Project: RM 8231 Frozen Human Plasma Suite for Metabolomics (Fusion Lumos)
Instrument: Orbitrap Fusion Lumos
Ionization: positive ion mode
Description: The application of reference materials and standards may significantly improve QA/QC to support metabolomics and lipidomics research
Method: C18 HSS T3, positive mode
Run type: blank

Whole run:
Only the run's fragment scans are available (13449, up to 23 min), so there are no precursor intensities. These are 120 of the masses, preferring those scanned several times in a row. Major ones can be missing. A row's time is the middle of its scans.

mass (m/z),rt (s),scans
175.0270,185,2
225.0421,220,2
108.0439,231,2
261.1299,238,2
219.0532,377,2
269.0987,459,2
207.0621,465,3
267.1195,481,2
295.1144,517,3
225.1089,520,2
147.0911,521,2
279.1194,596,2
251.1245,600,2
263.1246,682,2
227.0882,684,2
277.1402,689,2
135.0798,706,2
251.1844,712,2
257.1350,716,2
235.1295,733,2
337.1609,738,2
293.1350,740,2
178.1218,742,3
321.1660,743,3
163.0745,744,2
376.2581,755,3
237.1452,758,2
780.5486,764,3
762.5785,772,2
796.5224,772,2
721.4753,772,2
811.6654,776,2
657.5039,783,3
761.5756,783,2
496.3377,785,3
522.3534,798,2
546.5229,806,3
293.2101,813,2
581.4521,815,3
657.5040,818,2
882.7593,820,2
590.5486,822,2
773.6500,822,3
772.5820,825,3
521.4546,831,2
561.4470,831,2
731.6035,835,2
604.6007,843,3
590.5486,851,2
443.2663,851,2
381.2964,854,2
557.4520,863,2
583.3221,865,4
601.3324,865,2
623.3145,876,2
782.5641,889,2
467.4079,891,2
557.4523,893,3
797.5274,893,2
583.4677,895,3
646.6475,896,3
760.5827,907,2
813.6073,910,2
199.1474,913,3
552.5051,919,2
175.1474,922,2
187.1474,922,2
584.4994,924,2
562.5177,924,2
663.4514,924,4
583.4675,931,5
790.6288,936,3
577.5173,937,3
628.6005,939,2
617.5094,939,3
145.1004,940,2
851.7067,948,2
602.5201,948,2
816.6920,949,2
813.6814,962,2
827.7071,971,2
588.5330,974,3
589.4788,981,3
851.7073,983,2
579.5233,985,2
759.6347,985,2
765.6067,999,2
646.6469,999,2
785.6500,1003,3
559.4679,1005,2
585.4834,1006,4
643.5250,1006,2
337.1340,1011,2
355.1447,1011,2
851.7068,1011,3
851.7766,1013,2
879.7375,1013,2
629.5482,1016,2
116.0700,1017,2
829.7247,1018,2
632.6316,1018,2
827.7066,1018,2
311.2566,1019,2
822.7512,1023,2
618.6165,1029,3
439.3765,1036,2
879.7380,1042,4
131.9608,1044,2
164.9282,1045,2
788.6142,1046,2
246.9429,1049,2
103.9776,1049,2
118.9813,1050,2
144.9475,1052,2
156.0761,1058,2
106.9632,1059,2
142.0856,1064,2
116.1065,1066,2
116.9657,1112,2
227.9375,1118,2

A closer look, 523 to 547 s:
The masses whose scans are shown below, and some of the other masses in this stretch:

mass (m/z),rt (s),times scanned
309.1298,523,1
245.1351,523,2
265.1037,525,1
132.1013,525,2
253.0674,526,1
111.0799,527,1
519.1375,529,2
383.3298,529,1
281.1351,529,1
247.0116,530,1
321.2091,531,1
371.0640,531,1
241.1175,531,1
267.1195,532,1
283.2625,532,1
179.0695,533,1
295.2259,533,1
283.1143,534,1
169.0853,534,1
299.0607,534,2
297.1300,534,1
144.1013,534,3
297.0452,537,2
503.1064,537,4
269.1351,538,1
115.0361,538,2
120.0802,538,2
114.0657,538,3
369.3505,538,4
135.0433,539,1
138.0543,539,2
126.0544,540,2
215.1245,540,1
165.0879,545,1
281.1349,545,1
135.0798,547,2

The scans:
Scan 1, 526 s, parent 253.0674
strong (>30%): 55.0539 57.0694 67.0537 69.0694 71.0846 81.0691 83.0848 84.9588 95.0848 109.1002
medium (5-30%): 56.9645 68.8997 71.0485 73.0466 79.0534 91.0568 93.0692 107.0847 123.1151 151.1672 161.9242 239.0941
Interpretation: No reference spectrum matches. Formula: undetermined. Small ions: 95.0848 C7H11+, 81.0691 C6H9+, 69.0694 C5H9+, 67.0537 C5H7+, 57.0694 C4H9+.

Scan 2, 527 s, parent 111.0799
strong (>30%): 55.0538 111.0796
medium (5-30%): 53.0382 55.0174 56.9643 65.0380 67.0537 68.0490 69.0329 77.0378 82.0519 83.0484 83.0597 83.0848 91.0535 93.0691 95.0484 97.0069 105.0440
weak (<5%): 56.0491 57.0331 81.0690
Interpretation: The ion is C7H11O+. Confidence 0.93.

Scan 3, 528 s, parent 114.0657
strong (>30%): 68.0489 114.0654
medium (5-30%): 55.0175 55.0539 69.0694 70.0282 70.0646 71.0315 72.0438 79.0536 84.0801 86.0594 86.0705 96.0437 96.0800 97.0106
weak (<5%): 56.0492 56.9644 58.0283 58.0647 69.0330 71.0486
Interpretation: C4H8N3O+; most likely C4H7N3O as [M+H]+. No structure assigned.

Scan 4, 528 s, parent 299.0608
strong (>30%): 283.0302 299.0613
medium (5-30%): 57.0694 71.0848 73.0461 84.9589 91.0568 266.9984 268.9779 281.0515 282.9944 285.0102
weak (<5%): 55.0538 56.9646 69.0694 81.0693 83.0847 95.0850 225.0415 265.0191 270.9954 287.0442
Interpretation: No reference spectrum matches. Formula: undetermined. Small ions: 95.0850 C7H11+, 83.0847 C6H11+, 81.0693 C6H9+, 71.0848 C5H11+, 57.0694 C4H9+.

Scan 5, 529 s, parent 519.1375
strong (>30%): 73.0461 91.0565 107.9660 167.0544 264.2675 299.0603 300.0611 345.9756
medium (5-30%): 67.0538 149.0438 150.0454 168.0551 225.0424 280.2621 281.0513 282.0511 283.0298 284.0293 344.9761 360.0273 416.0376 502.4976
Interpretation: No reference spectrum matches. Formula: undetermined. Small ions: 67.0538 C5H7+.

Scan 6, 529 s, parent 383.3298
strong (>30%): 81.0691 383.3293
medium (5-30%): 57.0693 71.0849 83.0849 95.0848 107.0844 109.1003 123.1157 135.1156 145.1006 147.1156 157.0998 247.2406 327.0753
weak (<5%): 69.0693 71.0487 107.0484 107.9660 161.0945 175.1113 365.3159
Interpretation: [M+H]+ of C27H42O; a weak lead is 3,5-cholestadien-7-one, CC(C)CCCC(C)C1CCC2C3C(=O)C=C4C=CCCC4(C)C3CCC12C or something close to it. Confidence 0.51. Class: Steroids and steroid derivatives.
Ranked candidates for C27H42O [M+H]+: 3,5-cholestadien-7-one, CC(C)CCCC(C)C1CCC2C3C(=O)C=C4C=CCCC4(C)C3CCC12C: 0.41; CC(C)CCCC(C)C1CCC2C3=CC=C4CC(=O)CCC4(C)C3CCC21C: 0.20; CC(C)CCCC(C)C1CCC2C3=CC(=O)C4CC=CCC4(C)C3CCC21C: 0.06; other: 0.33

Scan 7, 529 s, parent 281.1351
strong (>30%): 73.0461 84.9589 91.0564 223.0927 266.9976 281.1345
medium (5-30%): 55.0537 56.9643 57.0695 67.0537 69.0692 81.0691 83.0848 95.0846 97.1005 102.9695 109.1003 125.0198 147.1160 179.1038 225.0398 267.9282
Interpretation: Reads as metal adduct ion. Confidence 0.96.

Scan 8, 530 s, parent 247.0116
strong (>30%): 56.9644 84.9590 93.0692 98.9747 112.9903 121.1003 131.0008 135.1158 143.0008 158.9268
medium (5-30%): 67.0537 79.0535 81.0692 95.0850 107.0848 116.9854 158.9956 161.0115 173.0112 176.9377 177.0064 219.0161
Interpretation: Probably not a sample metabolite as such: calcium adduct ion, CaC7H11O7+. Confidence 0.58.

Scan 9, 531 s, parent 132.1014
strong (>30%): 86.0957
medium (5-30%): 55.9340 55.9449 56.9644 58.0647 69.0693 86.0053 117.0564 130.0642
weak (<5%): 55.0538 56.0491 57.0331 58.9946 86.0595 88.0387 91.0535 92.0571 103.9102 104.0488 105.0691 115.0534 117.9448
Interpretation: [M+H]+ of C6H13NO2; a weak lead is Isoleucine, CCC(C)C(N)C(=O)O or something close to it. Confidence 0.53.

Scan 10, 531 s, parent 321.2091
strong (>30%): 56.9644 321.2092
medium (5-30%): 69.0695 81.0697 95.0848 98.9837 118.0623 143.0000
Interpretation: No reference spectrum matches. Formula: undetermined. Small ions: 95.0848 C7H11+, 81.0697 C6H9+, 69.0695 C5H9+.

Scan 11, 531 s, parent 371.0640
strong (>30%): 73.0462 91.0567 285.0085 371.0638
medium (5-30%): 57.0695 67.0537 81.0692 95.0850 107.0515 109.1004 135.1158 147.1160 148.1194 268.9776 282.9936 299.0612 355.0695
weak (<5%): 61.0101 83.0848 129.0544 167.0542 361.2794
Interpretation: Reads as siloxane background ion. Confidence 0.95.

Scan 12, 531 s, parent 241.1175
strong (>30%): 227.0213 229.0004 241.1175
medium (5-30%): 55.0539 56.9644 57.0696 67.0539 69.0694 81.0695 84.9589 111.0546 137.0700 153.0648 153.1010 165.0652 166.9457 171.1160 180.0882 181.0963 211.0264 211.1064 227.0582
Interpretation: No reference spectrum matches. Formula: undetermined. Mass differences fit CH2O to 211.1064, C2H4O2 to 181.0963. Small ions: 137.0700 C7H9N2O+, 111.0546 C5H7N2O+, 81.0695 C6H9+, 69.0694 C5H9+, 57.0696 C4H9+.

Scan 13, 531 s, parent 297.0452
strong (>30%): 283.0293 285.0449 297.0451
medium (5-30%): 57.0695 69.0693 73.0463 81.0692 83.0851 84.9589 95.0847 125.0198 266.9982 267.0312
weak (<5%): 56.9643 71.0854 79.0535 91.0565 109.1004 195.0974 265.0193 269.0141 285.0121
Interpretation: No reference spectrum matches. Tentative formulas, best first: C10H17O6S2+, score 0.27. Small ions: 95.0847 C7H11+, 83.0851 C6H11+, 81.0692 C6H9+, 69.0693 C5H9+, 57.0695 C4H9+.

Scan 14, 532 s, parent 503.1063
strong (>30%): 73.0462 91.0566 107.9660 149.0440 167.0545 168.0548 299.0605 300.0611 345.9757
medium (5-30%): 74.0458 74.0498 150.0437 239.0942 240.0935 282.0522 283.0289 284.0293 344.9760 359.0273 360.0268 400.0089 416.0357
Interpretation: Reads as siloxane background ion. Confidence 0.95.

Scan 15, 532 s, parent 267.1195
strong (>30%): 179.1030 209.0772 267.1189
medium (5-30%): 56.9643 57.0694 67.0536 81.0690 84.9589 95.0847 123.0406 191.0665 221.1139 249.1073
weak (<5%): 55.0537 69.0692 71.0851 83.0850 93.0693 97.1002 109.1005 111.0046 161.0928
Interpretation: C12H20NaO5+; most likely C12H20O5 as [M+Na]+. No structure assigned. Confidence 0.87.

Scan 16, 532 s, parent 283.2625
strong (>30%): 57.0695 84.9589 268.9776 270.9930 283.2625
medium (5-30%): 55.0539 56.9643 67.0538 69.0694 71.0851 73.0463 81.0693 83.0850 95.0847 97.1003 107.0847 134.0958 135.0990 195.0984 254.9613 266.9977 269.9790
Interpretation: Tentative composition C18H35O2+. Another ion of the same compound would help confirm this.

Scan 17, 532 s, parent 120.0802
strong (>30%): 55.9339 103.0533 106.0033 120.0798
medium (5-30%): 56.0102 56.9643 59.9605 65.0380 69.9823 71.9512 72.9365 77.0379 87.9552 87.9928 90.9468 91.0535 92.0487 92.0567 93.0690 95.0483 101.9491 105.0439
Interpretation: The ion is C8H10N+.

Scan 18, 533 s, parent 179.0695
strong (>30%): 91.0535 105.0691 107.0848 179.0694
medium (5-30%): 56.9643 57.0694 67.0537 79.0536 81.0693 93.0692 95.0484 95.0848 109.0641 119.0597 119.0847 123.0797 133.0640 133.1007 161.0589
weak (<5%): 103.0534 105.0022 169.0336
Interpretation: The ion is C10H11O3+. Confidence 1.00.

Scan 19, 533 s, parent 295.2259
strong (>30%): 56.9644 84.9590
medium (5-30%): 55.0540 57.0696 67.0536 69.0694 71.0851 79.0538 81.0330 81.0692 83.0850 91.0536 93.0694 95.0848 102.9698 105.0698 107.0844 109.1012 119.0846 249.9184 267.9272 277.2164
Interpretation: Tentative composition C18H31O3+. Much of the strong signal is not assigned to this ion.

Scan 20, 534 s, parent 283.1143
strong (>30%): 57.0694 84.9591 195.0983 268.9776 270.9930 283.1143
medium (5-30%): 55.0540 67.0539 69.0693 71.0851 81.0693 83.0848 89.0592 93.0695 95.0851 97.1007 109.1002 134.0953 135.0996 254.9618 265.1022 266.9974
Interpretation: Tentative composition C12H20NaO6+. This spectrum alone may not be enough to confirm it. Confidence 0.74.

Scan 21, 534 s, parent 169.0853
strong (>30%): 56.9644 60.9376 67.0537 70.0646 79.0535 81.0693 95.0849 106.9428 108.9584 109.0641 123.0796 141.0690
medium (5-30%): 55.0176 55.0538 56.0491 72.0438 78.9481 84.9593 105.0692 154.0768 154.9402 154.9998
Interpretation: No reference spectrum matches. Formula: undetermined. Mass differences fit CH2O2 to 123.0796, C2H4O2 to 109.0641, CH2O2 + H2O to 105.0692, C2H2O3 to 95.0849. Small ions: 123.0796 C8H11O+, 109.0641 C7H9O+, 81.0693 C6H9+, 79.0535 C6H7+, 67.0537 C5H7+.

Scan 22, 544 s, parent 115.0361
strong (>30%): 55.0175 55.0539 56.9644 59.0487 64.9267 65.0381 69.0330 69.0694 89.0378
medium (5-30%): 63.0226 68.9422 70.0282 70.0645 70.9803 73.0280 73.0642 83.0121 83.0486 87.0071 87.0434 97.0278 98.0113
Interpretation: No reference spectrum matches. Formula: undetermined. Small ions: 73.0280 C3H5O2+, 70.0282 C3H4NO+, 59.0487 C3H7O+.

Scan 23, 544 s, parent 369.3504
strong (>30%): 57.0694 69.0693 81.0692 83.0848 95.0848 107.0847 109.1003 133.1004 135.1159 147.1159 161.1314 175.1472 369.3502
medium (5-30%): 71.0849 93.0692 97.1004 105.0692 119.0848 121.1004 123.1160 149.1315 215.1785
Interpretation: The ion is C27H45+. Confidence 1.00. Class: Steroids and steroid derivatives.

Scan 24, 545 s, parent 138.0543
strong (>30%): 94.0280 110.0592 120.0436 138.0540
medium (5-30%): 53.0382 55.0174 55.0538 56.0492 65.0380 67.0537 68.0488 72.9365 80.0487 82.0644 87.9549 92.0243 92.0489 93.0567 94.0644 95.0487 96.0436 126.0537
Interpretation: The ion is C7H8NO2+. Confidence 0.99.

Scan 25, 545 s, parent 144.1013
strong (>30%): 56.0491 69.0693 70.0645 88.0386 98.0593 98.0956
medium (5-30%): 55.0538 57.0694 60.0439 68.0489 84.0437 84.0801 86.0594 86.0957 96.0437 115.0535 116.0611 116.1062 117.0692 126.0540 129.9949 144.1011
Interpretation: The ion is C7H14NO2+. Confidence 0.99.

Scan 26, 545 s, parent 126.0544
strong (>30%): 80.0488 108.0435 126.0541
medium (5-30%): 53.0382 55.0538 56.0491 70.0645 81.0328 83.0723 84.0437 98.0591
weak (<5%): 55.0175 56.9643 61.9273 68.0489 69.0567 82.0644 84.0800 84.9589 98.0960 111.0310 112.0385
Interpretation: The ion is C6H8NO2+. Confidence 1.00.

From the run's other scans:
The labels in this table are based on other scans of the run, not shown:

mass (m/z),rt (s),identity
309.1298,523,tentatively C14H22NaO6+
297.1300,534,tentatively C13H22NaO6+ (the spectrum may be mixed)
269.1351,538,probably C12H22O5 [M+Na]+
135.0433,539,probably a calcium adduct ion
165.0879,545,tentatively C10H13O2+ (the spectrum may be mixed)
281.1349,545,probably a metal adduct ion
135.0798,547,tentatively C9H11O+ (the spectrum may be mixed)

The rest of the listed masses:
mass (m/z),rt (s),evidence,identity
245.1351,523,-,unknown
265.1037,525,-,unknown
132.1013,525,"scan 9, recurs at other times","tentatively Isoleucine or an isomer, C6H13NO2 [M+H]+ (perhaps background, or a peak's tail)"
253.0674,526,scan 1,unknown
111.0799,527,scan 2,C7H11O+
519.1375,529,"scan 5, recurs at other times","unknown (perhaps background, or a peak's tail)"
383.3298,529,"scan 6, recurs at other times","tentatively 3,5-cholestadien-7-one or an isomer, C27H42O [M+H]+ (perhaps background, or a peak's tail)"
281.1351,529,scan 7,probably a metal adduct ion
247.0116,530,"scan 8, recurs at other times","probably a calcium adduct ion (perhaps background, or a peak's tail)"
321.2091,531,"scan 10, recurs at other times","unknown (perhaps background, or a peak's tail)"
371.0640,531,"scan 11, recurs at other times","probably a siloxane background ion (perhaps background, or a peak's tail)"
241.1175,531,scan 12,unknown
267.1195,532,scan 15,probably C12H20O5 [M+Na]+
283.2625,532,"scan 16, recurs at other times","tentatively C18H35O2+ (perhaps background, or a peak's tail)"
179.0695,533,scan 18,C10H11O3+
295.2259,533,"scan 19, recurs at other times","tentatively C18H31O3+ (the spectrum may be mixed) (perhaps background, or a peak's tail)"
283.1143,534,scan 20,tentatively C12H20NaO6+
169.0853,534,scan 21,unknown
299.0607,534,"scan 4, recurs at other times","unknown (perhaps background, or a peak's tail)"
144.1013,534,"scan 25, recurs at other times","C7H14NO2+ (perhaps background, or a peak's tail)"
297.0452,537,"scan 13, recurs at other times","unknown (perhaps background, or a peak's tail)"
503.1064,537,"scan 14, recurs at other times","probably a siloxane background ion (perhaps background, or a peak's tail)"
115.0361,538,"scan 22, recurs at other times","unknown (perhaps background, or a peak's tail)"
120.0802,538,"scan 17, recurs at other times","probably C8H10N+ (perhaps background, or a peak's tail)"
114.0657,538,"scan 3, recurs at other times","probably C4H7N3O [M+H]+ (perhaps background, or a peak's tail)"
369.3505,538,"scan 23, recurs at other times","C27H45+ (perhaps background, or a peak's tail)"
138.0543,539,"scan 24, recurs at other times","C7H8NO2+ (perhaps background, or a peak's tail)"
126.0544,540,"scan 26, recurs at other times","C6H8NO2+ (perhaps background, or a peak's tail)"
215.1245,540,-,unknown